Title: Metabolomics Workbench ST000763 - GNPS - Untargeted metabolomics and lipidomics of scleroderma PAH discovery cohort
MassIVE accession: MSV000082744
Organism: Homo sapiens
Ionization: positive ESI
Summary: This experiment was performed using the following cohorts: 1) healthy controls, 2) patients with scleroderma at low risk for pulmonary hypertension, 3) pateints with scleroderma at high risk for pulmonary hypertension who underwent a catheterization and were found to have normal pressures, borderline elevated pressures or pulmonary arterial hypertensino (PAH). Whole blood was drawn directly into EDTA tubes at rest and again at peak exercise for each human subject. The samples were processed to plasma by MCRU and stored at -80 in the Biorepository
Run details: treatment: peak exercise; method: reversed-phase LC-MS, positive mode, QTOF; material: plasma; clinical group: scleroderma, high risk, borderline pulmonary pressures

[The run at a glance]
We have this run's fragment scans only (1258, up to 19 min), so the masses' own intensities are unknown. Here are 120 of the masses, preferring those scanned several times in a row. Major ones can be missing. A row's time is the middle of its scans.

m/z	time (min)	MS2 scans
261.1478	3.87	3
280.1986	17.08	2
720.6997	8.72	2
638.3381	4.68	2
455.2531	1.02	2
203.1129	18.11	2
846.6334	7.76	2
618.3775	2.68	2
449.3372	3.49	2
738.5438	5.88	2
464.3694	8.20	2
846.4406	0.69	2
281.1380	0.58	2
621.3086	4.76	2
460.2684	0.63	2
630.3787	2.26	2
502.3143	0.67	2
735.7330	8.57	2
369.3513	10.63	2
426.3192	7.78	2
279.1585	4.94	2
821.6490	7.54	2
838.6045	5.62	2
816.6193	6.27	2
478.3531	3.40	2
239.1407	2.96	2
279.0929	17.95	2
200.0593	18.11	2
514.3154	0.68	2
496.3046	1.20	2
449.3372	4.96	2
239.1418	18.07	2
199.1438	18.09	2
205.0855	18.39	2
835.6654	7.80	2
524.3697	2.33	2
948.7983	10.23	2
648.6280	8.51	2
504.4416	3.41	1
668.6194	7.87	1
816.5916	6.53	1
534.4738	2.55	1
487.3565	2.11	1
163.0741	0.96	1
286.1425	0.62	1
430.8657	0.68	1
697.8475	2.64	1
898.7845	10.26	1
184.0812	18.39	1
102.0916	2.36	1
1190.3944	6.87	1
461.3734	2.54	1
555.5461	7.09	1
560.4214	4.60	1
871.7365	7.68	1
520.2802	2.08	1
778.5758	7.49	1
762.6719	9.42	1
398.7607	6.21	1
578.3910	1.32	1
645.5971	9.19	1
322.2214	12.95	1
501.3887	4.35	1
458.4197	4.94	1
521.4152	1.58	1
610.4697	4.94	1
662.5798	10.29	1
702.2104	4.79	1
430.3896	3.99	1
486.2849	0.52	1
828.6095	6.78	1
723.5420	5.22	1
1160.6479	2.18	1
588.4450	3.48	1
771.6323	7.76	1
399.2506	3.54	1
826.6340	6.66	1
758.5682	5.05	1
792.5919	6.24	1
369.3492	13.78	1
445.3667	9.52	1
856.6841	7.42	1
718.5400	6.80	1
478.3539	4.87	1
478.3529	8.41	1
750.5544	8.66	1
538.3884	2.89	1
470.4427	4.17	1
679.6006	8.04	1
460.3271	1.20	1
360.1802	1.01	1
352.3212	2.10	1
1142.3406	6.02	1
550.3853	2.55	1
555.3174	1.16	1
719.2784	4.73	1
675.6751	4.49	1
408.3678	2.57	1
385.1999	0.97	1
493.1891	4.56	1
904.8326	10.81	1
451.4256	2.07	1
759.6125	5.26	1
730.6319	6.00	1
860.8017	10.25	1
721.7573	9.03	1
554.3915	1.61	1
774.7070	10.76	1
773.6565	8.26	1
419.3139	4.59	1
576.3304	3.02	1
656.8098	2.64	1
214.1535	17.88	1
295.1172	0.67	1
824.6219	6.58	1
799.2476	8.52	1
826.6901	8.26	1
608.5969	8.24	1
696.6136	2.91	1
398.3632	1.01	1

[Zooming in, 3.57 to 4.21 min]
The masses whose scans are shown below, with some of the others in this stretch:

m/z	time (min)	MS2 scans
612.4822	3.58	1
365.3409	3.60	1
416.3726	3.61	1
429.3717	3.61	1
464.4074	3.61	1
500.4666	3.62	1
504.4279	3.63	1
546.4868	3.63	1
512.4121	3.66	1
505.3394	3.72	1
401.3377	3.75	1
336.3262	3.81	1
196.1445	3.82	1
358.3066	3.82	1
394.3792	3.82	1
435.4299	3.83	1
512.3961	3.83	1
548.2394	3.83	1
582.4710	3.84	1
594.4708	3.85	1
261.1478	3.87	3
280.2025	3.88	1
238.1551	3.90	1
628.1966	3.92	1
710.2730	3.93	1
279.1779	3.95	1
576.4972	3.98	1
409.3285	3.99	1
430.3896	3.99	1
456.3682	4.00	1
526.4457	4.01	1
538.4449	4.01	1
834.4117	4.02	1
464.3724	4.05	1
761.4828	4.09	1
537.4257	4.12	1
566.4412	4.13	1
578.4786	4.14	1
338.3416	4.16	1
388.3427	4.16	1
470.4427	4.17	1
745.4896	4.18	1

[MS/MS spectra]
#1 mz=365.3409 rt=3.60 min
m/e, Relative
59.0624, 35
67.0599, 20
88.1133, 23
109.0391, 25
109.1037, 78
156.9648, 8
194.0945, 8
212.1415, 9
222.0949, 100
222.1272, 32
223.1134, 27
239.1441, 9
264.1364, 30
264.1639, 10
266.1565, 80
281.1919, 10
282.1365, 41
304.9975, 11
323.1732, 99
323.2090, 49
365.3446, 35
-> Tentative composition C24H45O2+. A better scan would help confirm this.

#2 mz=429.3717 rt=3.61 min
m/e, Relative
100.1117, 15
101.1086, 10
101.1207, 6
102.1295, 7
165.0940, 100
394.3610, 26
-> By mass alone: 101.1086 C5H13N2+, 100.1117 C6H14N+. No confident formula. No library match.

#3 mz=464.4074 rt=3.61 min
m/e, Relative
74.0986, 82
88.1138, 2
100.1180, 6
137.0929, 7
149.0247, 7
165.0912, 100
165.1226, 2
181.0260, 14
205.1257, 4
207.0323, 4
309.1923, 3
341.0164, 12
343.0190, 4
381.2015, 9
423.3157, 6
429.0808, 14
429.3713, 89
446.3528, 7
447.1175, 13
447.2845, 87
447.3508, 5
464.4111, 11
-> Tentative composition C29H54NO3+. A better scan would help confirm this.

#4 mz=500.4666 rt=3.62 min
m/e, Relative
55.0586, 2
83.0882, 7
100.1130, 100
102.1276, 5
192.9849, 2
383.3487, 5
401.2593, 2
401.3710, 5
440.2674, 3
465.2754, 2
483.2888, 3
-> By mass alone: 100.1130 C6H14N+. Formula candidates: C30H62NO4+, score 0.48. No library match.

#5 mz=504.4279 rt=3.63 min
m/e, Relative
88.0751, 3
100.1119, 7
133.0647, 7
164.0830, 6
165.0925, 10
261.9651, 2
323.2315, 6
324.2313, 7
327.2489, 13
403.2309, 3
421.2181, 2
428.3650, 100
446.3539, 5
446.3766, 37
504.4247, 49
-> By mass alone: 165.0925 C10H13O2+, 100.1119 C6H14N+. No confident formula. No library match.

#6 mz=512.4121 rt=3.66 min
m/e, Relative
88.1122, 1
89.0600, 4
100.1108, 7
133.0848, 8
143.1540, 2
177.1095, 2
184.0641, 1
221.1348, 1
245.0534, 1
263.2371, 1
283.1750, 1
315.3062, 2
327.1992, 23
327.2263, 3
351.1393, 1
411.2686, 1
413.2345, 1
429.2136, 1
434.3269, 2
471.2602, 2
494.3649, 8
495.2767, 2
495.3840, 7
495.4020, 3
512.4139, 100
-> Tentative composition C26H58NO8+. A better scan would help confirm this.

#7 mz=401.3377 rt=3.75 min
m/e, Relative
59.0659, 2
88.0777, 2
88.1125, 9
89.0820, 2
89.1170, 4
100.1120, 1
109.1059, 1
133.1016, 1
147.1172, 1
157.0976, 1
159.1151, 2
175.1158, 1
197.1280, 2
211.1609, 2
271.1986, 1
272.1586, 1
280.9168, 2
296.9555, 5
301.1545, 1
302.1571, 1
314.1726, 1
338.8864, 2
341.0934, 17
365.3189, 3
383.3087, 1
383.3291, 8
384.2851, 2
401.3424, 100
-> Mass differences fit H2O to 383.3291, 2 H2O to 365.3189. By mass alone: 147.1172 C11H15+, 133.1016 C10H13+, 100.1120 C6H14N+, 88.1125 C5H14N+. No confident formula. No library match.

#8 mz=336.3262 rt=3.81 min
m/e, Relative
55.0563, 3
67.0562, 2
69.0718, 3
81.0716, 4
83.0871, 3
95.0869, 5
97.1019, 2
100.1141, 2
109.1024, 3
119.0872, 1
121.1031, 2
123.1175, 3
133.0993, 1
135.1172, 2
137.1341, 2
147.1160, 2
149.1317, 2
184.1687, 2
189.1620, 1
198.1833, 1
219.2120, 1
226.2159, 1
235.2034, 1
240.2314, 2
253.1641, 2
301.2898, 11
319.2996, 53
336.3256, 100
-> Composition C22H42NO+; not identified further. A better scan would help confirm this.
Fragment ions: 97.1019 C7H13+; 109.1024 C8H13+; 123.1175 C9H15+; 240.2314 C15H30NO+ (loss of C7H12); 301.2898 C22H37+ (loss of H2O + NH3); 319.2996 C22H39O+ (loss of NH3); 336.3256 precursor

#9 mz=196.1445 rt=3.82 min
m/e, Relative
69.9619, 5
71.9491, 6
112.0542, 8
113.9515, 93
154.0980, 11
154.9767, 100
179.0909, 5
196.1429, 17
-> Tentative composition C10H18N3O+. This ion alone may not settle the call. Some main peaks are unassigned, so the spectrum may be mixed.

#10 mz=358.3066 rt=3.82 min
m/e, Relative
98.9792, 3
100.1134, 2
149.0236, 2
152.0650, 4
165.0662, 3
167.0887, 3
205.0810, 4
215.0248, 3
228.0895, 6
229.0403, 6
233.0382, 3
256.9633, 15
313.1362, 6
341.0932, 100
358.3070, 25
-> Composition C22H41NNaO+; not identified further. This ion alone may not settle the call. Some main peaks are unassigned, so the spectrum may be mixed.

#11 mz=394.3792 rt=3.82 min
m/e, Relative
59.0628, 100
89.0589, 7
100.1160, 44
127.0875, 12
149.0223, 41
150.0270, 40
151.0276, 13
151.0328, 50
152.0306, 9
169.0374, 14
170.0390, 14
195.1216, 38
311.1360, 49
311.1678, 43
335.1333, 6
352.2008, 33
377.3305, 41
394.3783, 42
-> By mass alone: 127.0875 C6H11N2O+, 89.0589 C4H9O2+. No confident formula. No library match.

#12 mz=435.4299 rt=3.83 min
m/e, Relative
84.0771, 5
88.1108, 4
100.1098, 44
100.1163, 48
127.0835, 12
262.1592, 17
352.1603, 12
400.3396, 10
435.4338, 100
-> Tentative composition C28H55N2O+. A better scan would help confirm this.

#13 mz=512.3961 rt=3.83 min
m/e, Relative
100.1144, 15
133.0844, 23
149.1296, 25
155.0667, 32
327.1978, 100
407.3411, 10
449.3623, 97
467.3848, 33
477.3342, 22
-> Tentative composition C29H54NO6+. A better scan would help confirm this.

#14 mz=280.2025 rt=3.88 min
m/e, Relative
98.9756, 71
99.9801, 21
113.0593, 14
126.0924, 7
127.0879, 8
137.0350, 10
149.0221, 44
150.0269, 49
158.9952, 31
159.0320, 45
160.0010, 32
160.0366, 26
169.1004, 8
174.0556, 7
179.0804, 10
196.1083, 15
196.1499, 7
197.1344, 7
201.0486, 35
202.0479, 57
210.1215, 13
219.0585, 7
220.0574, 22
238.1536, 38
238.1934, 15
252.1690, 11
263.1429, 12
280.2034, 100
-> Mass differences fit C2H2O to 238.1934. By mass alone: 127.0879 C6H11N2O+, 126.0924 C7H12NO+. No confident formula. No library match.

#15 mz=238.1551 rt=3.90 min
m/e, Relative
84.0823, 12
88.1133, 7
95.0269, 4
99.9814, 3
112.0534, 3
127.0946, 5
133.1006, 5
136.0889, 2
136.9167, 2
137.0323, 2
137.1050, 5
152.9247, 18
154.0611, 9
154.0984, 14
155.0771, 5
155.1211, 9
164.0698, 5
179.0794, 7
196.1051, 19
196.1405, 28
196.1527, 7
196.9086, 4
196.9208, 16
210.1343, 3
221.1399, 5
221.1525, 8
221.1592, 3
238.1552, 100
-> Tentative composition C12H20N3O2+. This ion alone may not settle the call.

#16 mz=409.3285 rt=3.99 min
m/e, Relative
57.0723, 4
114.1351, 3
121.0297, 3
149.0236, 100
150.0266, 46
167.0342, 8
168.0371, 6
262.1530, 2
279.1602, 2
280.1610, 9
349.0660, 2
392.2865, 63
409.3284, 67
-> Composition C23H46NaO4+; not identified further. This ion alone may not settle the call.

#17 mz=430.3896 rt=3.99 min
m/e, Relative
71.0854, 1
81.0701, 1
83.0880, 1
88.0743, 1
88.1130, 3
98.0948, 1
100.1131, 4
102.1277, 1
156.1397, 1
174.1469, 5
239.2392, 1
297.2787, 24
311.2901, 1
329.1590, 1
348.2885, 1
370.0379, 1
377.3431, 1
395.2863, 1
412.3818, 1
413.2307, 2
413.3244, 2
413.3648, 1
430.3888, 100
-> C25H52NO4+; most likely C25H51NO4 as [M+H]+. No structure assigned. Likely class: Fatty Acyls.
Chance of each structure for C25H51NO4 [M+H]+: CCCCCCCCCCCCCCCC(=O)OC(C)CN(CC(C)O)CC(C)O (in silico) (0.17); something else (0.83)
Fragment ions: 71.0854 C5H11+; 88.1130 C5H14N+; 100.1131 C6H14N+; 102.1277 C6H16N+; 297.2787 C19H37O2+ (loss of C6H15NO2); 430.3888 precursor

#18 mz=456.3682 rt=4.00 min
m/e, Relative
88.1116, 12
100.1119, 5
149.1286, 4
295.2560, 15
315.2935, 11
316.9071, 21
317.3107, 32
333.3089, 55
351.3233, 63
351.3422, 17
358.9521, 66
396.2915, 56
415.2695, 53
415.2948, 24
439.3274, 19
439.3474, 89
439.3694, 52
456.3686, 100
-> Tentative composition C26H50NO5+. A better scan would help confirm this.

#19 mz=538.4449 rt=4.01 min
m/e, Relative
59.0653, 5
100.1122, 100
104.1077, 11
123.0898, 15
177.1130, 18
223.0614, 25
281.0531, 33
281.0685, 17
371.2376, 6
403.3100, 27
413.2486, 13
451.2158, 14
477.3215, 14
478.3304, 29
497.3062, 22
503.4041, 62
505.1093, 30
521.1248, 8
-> By mass alone: 104.1077 C5H14NO+, 100.1122 C6H14N+. No confident formula. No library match.

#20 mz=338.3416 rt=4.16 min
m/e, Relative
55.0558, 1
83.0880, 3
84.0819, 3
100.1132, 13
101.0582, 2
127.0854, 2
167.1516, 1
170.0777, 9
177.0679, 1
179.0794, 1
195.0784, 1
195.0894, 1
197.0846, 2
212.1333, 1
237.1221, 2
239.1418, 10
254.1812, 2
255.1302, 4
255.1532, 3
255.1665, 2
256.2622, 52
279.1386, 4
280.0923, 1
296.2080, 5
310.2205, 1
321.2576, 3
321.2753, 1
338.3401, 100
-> Tentative composition C22H44NO+.

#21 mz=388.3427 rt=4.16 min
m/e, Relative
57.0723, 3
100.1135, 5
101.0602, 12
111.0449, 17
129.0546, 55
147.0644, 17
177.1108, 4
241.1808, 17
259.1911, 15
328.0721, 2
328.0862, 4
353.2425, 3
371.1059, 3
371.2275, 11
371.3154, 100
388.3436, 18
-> Likely Di(2-ethylhexyl) adipate, CCCCC(CC)COC(=O)CCCCC(=O)OCC(CC)CCCC (C22H42O4, [M+NH4]+).
Chance of each structure for C22H42O4 [M+NH4]+: Di(2-ethylhexyl) adipate, CCCCC(CC)COC(=O)CCCCC(=O)OCC(CC)CCCC (0.84); Dioctyl adipate, CCCCCCCCOC(=O)CCCCC(=O)OCCCCCCCC (0.07); something else (0.09)
Fragment ions: 101.0602 C5H9O2+; 111.0449 C6H7O2+; 129.0546 C6H9O3+; 259.1911 C14H27O4+ (loss of C8H19N); 371.3154 C22H43O4+ (loss of NH3); 388.3436 precursor

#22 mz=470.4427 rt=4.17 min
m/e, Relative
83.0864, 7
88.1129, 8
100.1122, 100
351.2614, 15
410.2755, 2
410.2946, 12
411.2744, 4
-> By mass alone: 100.1122 C6H14N+, 88.1129 C5H14N+, 83.0864 C6H11+. No confident formula. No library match.

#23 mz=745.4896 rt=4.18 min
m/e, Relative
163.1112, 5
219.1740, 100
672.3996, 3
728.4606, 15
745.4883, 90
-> [M+NH4]+ of C44H61N3O6; best candidate, uncertain: CC(C)(C)c1cc(Cn2c(=O)n(Cc3cc(C(C)(C)C)c(O)c(C(C)(C)C)c3)c(=O)n(Cc3cc(C(C)(C)C)c(O)c(C(C)(C)C)c3)c2=O)ccc1O. Likely class: Benzene and substituted derivatives.
Chance of each structure for C44H61N3O6 [M+NH4]+: CC(C)(C)c1cc(Cn2c(=O)n(Cc3cc(C(C)(C)C)c(O)c(C(C)(C)C)c3)c(=O)n(Cc3cc(C(C)(C)C)c(O)c(C(C)(C)C)c3)c2=O)ccc1O (0.67); something else (0.33)
Fragment ions: 163.1112 C11H15O+; 219.1740 C15H23O+; 728.4606 C44H62N3O6+ (loss of NH3); 745.4883 precursor

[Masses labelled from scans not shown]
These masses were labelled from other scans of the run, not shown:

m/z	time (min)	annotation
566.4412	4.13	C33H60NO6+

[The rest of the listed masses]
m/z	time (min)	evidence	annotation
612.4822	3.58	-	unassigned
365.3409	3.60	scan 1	tentatively C24H45O2+
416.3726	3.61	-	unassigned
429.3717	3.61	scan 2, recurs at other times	unassigned (perhaps background, or a peak's tail)
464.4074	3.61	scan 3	tentatively C29H54NO3+
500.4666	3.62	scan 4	unassigned
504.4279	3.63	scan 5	unassigned
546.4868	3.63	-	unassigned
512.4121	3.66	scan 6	tentatively C26H58NO8+
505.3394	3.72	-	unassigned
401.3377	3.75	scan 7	unassigned
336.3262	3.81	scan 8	probably C22H42NO+
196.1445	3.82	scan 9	tentatively C10H18N3O+ (the spectrum may be mixed)
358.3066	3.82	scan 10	probably C22H41NNaO+ (the spectrum may be mixed)
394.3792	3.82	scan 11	unassigned
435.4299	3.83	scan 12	tentatively C28H55N2O+
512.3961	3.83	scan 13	tentatively C29H54NO6+
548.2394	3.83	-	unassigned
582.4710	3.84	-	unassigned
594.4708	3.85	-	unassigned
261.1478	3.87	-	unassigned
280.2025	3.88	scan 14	unassigned
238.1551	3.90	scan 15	tentatively C12H20N3O2+
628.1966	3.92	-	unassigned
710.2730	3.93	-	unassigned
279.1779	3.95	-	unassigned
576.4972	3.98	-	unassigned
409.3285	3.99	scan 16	probably C23H46NaO4+
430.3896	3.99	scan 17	probably C25H51NO4 [M+H]+
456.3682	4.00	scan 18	tentatively C26H50NO5+
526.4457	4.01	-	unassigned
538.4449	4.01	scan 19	unassigned
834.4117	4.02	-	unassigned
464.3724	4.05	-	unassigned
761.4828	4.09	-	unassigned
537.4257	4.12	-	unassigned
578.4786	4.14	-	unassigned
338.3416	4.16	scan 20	tentatively C22H44NO+
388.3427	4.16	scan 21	likely Di(2-ethylhexyl) adipate, C22H42O4 [M+NH4]+, usually a lab contaminant
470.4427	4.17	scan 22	unassigned
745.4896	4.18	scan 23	tentatively CC(C)(C)c1cc(Cn2c(=O)n(Cc3cc(C(C)(C)C)c(O)c(C(C)(C)C)c3)c(=O)n(Cc3cc(C(C)(C)C)c(O)c(C(C)(C)C)c3)c2=O)ccc1O, C44H61N3O6 [M+NH4]+, usually a lab contaminant